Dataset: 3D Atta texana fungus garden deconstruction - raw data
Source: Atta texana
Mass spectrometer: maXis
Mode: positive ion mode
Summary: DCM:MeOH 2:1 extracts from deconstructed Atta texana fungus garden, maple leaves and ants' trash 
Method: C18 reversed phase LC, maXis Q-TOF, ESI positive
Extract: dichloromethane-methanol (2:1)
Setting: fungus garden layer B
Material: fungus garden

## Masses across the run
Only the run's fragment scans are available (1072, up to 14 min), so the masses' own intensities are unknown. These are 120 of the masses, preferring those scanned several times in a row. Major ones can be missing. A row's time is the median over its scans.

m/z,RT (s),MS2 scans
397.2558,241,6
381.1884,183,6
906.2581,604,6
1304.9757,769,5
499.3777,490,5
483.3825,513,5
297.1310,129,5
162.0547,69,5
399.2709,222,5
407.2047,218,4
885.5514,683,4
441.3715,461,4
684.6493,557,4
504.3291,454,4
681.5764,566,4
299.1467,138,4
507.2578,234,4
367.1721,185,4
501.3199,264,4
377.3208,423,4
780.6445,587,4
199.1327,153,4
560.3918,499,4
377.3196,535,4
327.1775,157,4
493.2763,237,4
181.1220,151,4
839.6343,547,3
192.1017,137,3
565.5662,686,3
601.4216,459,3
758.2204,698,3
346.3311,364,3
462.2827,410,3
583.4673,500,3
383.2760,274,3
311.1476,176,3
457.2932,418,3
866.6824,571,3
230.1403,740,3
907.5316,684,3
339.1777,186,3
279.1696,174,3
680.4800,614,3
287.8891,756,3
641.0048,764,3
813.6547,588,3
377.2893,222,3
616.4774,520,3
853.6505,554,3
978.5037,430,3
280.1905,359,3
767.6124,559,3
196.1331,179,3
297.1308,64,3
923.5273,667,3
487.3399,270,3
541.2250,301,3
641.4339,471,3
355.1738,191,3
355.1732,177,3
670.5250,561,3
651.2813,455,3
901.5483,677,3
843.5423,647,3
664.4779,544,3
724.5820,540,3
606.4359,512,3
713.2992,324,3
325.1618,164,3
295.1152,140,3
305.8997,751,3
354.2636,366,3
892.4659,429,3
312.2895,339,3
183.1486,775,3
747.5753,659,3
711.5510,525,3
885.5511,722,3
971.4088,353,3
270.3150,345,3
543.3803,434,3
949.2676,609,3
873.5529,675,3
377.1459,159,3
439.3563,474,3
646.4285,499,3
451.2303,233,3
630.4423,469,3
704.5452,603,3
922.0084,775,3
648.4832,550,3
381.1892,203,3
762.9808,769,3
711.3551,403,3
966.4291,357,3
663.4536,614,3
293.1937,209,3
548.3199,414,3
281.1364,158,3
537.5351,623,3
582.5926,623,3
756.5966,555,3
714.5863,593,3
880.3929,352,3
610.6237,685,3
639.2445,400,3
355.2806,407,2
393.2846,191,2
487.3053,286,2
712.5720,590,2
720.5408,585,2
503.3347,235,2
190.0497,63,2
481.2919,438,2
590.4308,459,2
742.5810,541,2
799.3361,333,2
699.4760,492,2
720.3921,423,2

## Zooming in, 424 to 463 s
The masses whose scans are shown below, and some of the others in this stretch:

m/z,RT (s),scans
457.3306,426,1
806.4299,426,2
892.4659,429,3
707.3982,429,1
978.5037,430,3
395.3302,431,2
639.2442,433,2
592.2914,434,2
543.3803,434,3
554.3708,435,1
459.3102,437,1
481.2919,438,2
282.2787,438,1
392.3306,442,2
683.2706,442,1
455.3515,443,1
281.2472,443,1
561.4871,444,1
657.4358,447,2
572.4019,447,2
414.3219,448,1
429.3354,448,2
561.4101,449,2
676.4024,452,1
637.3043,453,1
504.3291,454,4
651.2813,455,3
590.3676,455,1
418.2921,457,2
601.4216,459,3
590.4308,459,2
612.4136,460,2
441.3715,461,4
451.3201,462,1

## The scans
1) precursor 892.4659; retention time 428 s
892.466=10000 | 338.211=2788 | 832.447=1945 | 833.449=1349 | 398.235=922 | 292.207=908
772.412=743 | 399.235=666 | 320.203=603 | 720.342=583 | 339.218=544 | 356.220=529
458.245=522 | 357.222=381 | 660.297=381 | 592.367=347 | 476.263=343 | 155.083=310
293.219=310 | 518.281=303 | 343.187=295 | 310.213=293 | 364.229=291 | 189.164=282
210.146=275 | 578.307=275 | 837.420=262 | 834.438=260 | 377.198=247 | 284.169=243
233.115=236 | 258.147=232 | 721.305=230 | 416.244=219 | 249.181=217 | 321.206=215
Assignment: Tentative composition C44H71NNaO16+.
Assigned peaks: 892.466: C44H71NNaO16+ precursor; 837.420: C41H66NaO16+ (loss of C3H5N); 833.449: C42H68NNaO14+•; 721.305: C34H50NaO15+ (loss of C10H21NO); 660.297: C32H47NNaO12+; 578.307: C32H45NNaO7+; 518.281: C21H44NO13+; 416.244: C24H34NO5+; 399.235: C19H36NaO7+; 364.229: C24H30NO2+; 357.222: C26H29O+; 356.220: C20H31NNaO3+; 343.187: C19H28NaO4+; 339.218: C19H31O5+; 338.211: C22H28NO2+; 310.213: C19H29NNaO+; 292.207: C21H26N+; 284.169: C11H26NO7+; 258.147: C14H21NNaO2+; 249.181: C14H26NaO2+; 233.115: C12H18NaO3+; 210.146: C10H21NNaO2+; 189.164: C14H21+

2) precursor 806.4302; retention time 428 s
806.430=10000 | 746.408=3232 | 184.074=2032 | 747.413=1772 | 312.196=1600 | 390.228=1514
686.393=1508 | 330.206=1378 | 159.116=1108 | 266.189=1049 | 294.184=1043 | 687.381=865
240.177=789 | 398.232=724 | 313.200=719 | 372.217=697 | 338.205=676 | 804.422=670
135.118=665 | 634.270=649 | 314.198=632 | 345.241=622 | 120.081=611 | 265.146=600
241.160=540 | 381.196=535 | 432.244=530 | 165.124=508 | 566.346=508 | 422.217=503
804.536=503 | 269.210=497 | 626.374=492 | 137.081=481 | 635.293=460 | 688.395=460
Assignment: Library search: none. No confident formula. Losses from the precursor: C2H4O2 to 746.408. Low-mass fragments fit 135.118 C10H15+, 120.081 C8H10N+. Possible markers: 120.081 (phenylalanine immonium).

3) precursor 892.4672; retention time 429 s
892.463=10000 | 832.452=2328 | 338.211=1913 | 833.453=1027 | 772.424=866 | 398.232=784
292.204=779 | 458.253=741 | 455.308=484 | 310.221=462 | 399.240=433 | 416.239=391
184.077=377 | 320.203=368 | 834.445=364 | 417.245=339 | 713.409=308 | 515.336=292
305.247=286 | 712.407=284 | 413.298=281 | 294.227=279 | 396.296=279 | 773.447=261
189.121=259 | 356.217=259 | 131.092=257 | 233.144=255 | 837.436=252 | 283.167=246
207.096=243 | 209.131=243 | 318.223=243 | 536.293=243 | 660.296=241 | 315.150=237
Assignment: Tentative composition C44H71NNaO16+. This scan alone may not settle the call.
Assigned peaks: 892.463: C44H71NNaO16+ precursor; 536.293: C21H46NO14+; 417.245: C19H38NaO8+; 399.240: C24H33NO4+•; 398.232: C24H32NO4+; 396.296: C19H42NO7+; 338.211: C22H28NO2+; 310.221: C14H32NO6+; 305.247: C20H33O2+; 294.227: C14H32NO5+; 292.204: C19H27NNa+; 283.167: C17H24NaO2+

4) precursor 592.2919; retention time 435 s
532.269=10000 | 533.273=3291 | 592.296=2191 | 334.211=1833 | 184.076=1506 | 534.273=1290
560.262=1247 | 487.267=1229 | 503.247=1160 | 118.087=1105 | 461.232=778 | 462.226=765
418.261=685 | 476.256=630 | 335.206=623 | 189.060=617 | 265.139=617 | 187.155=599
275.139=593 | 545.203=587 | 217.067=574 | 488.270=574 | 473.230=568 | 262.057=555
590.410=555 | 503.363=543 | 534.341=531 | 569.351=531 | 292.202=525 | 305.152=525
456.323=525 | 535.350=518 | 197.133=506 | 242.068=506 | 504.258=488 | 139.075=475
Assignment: Tentative composition C35H38N5O4+. This scan alone may not settle the call.
Assigned peaks: 592.296: C35H38N5O4+ precursor; 532.269: C33H34N5O2+ (loss of C2H4O2); 504.258: C28H34N5O4+ (loss of C7H4); 487.267: C29H35N4O3+ (loss of C6H3NO); 461.232: C30H29N4O+ (loss of C5H9NO3); 418.261: C25H32N5O+ (loss of C10H6O3); 335.206: C17H27N4O3+; 334.211: C18H28N3O3+; 292.202: C16H26N3O2+; 275.139: C15H19N2O3+; 262.057: C10H8N5O4+; 242.068: C11H8N5O2+; 197.133: C15H17+; 187.155: C8H19N4O+; 184.076: C12H10NO+; 139.075: C8H11O2+

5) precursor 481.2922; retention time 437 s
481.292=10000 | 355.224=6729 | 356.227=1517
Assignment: C28H42NaO5+; most likely C28H42O5 as [M+Na]+. No structure assigned. Likely class: Prenol lipids.
Assigned peaks: 481.292: C28H42NaO5+ precursor; 355.224: C21H32NaO3+ (loss of C7H10O2)

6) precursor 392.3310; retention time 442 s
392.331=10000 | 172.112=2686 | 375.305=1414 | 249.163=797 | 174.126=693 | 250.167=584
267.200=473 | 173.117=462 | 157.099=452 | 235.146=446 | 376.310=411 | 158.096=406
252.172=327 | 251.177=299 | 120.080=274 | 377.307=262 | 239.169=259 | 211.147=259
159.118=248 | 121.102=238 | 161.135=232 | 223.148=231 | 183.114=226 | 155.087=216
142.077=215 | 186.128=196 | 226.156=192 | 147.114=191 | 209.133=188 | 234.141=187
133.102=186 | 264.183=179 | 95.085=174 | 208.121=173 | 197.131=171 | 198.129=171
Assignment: Tentative composition C28H42N+. This scan alone may not settle the call.
Assigned peaks: 392.331: C28H42N+ precursor; 375.305: C28H39+ (loss of NH3); 249.163: C19H21+ (loss of C9H21N); 223.148: C17H19+ (loss of C11H23N); 209.133: C16H17+ (loss of C12H25N); 197.131: C15H17+ (loss of C13H25N); 186.128: C13H16N+; 172.112: C12H14N+; 158.096: C11H12N+; 95.085: C7H11+

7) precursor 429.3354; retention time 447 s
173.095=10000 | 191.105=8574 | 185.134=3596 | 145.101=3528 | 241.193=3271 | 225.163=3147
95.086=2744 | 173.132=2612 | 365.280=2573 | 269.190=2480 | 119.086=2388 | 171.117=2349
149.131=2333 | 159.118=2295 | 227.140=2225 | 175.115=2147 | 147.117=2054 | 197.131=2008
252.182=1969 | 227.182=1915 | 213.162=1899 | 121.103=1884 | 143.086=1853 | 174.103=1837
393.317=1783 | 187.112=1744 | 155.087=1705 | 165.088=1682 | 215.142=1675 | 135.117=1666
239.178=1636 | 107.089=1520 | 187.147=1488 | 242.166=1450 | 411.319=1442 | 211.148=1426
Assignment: Composition C28H45O3+; not identified further. This scan alone may not settle the call.

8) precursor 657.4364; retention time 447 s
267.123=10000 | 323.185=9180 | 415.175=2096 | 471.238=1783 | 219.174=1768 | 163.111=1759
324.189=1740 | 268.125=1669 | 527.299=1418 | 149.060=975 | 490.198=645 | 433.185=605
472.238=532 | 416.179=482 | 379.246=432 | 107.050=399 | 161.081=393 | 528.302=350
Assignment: [M+H]+ of C39H60O8; best candidate, uncertain: CC(C)(C)c1cc(CCC(=O)OCC(CO)(CO)COC(=O)CCc2cc(C(C)(C)C)c(O)c(C(C)(C)C)c2)cc(C(C)(C)C)c1O. Likely class: Benzene and substituted derivatives.
Assigned peaks: 527.299: C31H43O7+ (loss of C8H18O); 471.238: C27H35O7+ (loss of C12H26O); 433.185: C23H29O8+; 415.175: C23H27O7+; 379.246: C22H35O5+; 323.185: C18H27O5+; 267.123: C14H19O5+; 219.174: C15H23O+; 163.111: C11H15O+; 149.060: C9H9O2+
Candidates for C39H60O8 [M+H]+, with the chance of each: CC(C)(C)c1cc(CCC(=O)OCC(CO)(CO)COC(=O)CCc2cc(C(C)(C)C)c(O)c(C(C)(C)C)c2)cc(C(C)(C)C)c1O (65%); CC(C)(C)c1cc(CCC(=O)OCC(C)(COC(=O)CCc2cc(C(C)(C)C)c(O)c(C(C)(C)C)c2)C(O)O)cc(C(C)(C)C)c1O (7%); something else (28%)

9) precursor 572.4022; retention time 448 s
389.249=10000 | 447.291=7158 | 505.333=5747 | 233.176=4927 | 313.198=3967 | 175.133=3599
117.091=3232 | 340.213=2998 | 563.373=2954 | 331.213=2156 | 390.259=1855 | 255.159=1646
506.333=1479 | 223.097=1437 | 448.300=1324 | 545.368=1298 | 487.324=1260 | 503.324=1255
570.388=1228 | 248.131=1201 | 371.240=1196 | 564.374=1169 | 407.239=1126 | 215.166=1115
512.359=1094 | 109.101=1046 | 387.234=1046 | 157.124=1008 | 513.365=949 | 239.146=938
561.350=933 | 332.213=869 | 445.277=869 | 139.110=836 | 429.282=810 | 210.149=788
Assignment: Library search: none. No confident formula. Low-mass fragments fit 117.091 C6H13O2+, 109.101 C8H13+.

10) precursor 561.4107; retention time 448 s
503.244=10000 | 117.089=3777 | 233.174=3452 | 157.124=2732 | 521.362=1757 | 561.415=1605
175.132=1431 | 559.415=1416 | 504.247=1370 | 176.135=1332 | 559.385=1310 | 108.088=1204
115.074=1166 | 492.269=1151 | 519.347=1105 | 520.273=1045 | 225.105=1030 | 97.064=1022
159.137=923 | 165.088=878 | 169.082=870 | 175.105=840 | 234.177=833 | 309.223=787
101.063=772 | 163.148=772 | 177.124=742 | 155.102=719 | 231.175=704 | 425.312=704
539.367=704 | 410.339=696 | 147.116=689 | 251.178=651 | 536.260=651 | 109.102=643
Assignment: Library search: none. No confident formula. Low-mass fragments fit 163.148 C12H19+, 147.116 C11H15+, 109.102 C8H13+.

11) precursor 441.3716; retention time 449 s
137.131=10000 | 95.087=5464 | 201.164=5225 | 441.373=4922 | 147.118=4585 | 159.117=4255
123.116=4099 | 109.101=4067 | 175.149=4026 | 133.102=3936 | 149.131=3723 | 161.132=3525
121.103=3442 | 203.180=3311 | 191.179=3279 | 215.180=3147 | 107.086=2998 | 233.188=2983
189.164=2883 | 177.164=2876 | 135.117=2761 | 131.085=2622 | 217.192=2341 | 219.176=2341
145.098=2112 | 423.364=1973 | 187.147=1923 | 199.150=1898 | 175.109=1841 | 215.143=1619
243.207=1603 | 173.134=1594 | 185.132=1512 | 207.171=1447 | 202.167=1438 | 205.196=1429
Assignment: Composition C30H49O2+; not identified further.

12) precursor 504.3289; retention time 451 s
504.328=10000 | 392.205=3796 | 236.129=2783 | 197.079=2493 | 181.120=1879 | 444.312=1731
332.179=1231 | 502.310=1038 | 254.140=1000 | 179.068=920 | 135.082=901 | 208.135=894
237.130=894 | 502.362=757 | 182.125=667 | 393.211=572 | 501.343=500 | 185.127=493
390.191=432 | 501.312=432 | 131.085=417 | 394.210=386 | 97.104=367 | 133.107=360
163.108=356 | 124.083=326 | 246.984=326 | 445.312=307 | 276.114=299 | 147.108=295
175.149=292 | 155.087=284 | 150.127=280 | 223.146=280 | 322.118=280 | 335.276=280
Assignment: Tentative composition C27H47NNaO6+. This scan alone may not settle the call.
Assigned peaks: 504.328: C27H47NNaO6+ precursor; 444.312: C27H42NO4+; 392.205: C19H31NNaO6+ (loss of C8H16); 236.129: C13H18NO3+; 197.079: C8H14NaO4+; 181.120: C9H18NaO2+; 179.068: C8H12NaO3+; 175.149: C13H19+; 163.108: C9H16NaO+; 150.127: C10H16N+; 131.085: C10H11+

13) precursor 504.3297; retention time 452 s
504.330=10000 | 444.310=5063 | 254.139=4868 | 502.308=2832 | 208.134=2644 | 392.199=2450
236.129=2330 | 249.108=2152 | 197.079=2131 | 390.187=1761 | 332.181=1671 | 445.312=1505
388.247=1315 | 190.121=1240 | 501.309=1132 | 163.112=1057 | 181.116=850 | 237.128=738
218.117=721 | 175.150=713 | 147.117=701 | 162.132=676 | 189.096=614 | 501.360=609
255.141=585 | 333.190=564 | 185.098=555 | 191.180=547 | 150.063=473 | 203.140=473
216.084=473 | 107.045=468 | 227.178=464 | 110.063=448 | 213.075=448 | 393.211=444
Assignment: Tentative composition C27H47NNaO6+. This scan alone may not settle the call.
Assigned peaks: 504.330: C27H47NNaO6+ precursor; 390.187: C19H29NNaO6+ (loss of C8H18); 388.247: C21H35NNaO4+ (loss of C6H12O2); 333.190: C17H28NNaO4+•; 254.139: C13H20NO4+; 237.128: C17H17O+; 236.129: C13H18NO3+; 227.178: C17H23+; 218.117: C13H16NO2+; 216.084: C7H15NNaO5+; 213.075: C10H13O5+; 208.134: C12H18NO2+; 203.140: C12H20NaO+; 197.079: C8H14NaO4+; 191.180: C14H23+; 163.112: C11H15O+; 147.117: C11H15+

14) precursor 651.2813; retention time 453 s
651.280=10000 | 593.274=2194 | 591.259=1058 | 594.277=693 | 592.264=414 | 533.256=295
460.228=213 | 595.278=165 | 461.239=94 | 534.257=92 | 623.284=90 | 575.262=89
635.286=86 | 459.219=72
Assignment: Tentative composition C37H39N4O7+. This scan alone may not settle the call.
Assigned peaks: 651.280: C37H39N4O7+ precursor; 623.284: C36H39N4O6+ (loss of CO); 593.274: C35H37N4O5+ (loss of C2H2O2); 591.259: C35H35N4O5+ (loss of C2H4O2); 533.256: C33H33N4O3+ (loss of C4H6O4); 460.228: C32H30NO2+ (loss of C5H9N3O5)

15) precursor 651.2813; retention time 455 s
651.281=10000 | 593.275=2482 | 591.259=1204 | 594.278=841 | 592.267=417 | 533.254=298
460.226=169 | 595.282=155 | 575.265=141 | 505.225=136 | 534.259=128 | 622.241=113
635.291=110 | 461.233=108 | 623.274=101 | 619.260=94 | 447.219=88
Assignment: Tentative composition C37H39N4O7+. This scan alone may not settle the call.
Assigned peaks: 651.281: C37H39N4O7+ precursor; 593.275: C35H37N4O5+ (loss of C2H2O2); 591.259: C35H35N4O5+ (loss of C2H4O2); 575.265: C35H35N4O4+ (loss of C2H4O3); 505.225: C31H29N4O3+ (loss of C6H10O4); 460.226: C32H30NO2+ (loss of C5H9N3O5)

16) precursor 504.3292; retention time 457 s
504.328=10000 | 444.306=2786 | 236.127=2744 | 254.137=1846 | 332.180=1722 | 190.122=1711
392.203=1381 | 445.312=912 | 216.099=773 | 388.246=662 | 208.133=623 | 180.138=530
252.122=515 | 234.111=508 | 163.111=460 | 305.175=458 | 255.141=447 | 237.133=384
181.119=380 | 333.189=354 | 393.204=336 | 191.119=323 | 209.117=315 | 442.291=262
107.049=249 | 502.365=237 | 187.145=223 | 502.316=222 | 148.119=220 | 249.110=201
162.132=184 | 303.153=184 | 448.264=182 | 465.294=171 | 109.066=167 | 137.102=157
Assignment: Tentative composition C27H47NNaO6+.
Assigned peaks: 504.328: C27H47NNaO6+ precursor; 444.306: C25H43NNaO4+ (loss of C2H4O2); 442.291: C25H41NNaO4+ (loss of C2H6O2); 392.203: C19H31NNaO6+ (loss of C8H16); 388.246: C21H35NNaO4+ (loss of C6H12O2); 305.175: C18H25O4+; 252.122: C13H18NO4+; 249.110: C12H18NaO4+; 236.127: C13H18NO3+; 234.111: C13H16NO3+; 216.099: C11H15NNaO2+; 209.117: C12H17O3+; 208.133: C12H18NO2+; 190.122: C12H16NO+; 181.119: C9H18NaO2+; 180.138: C11H18NO+; 163.111: C11H15O+; 107.049: C7H7O+

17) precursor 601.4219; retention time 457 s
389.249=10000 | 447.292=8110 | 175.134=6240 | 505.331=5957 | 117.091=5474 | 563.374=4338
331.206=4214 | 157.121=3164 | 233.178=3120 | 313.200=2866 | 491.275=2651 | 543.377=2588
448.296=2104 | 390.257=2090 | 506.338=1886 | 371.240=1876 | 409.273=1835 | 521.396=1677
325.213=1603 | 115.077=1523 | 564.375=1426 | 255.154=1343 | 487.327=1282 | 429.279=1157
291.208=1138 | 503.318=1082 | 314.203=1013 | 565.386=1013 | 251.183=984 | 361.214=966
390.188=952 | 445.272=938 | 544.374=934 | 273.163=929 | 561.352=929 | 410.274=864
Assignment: Tentative composition C40H57O4+. This scan alone may not settle the call.

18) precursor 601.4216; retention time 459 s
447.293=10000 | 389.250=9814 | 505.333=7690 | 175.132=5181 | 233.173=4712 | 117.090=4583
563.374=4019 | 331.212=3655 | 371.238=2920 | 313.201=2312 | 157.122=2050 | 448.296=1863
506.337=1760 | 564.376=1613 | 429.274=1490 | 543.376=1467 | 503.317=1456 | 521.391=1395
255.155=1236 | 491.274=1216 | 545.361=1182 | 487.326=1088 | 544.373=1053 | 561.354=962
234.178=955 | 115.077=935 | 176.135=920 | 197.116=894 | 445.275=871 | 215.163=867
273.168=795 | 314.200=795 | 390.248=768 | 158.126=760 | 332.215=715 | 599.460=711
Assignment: Tentative composition C40H57O4+. This scan alone may not settle the call.

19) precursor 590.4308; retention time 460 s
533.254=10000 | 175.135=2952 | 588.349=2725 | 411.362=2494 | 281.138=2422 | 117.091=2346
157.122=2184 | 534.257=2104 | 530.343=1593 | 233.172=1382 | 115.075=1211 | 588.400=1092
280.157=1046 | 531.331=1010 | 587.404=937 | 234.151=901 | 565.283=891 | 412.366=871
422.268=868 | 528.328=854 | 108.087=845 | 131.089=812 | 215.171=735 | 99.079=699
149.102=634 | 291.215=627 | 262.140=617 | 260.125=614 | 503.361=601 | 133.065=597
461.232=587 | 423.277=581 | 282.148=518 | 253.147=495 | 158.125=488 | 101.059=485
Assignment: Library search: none. No confident formula. Low-mass fragments fit 157.122 C9H17O2+, 117.091 C6H13O2+.

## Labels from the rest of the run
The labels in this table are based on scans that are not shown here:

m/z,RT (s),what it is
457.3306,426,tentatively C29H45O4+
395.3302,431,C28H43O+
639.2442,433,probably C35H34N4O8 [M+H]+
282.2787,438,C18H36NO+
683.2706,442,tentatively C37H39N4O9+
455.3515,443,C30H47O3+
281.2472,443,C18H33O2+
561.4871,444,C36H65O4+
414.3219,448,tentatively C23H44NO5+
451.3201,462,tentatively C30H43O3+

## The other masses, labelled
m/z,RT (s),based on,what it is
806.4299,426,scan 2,unknown
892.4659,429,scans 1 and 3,tentatively C44H71NNaO16+
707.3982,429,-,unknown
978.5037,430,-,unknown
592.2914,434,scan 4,tentatively C35H38N5O4+
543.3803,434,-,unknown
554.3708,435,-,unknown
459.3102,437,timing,probably [M+H]+ of the molecule that gives 481.2919 (C28H42O5)
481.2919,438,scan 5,probably C28H42O5 [M+Na]+
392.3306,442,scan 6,tentatively C28H42N+
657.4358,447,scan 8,"tentatively CC(C)(C)c1cc(CCC(=O)OCC(CO)(CO)COC(=O)CCc2cc(C(C)(C)C)c(O)c(C(C)(C)C)c2)cc(C(C)(C)C)c1O, C39H60O8 [M+H]+, usually a lab contaminant"
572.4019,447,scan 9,unknown
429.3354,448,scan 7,probably C28H45O3+
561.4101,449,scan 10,unknown
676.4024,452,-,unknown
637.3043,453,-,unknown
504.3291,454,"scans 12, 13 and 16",tentatively C27H47NNaO6+
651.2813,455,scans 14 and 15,tentatively C37H39N4O7+
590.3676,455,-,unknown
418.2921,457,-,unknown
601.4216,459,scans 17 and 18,tentatively C40H57O4+
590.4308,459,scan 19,unknown
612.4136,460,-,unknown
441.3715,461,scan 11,probably C30H49O2+

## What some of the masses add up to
- At 438 s, 2 masses probably come from one molecule, C28H42O5: 481.2919 [M+Na]+ and 459.3102 [M+H]+.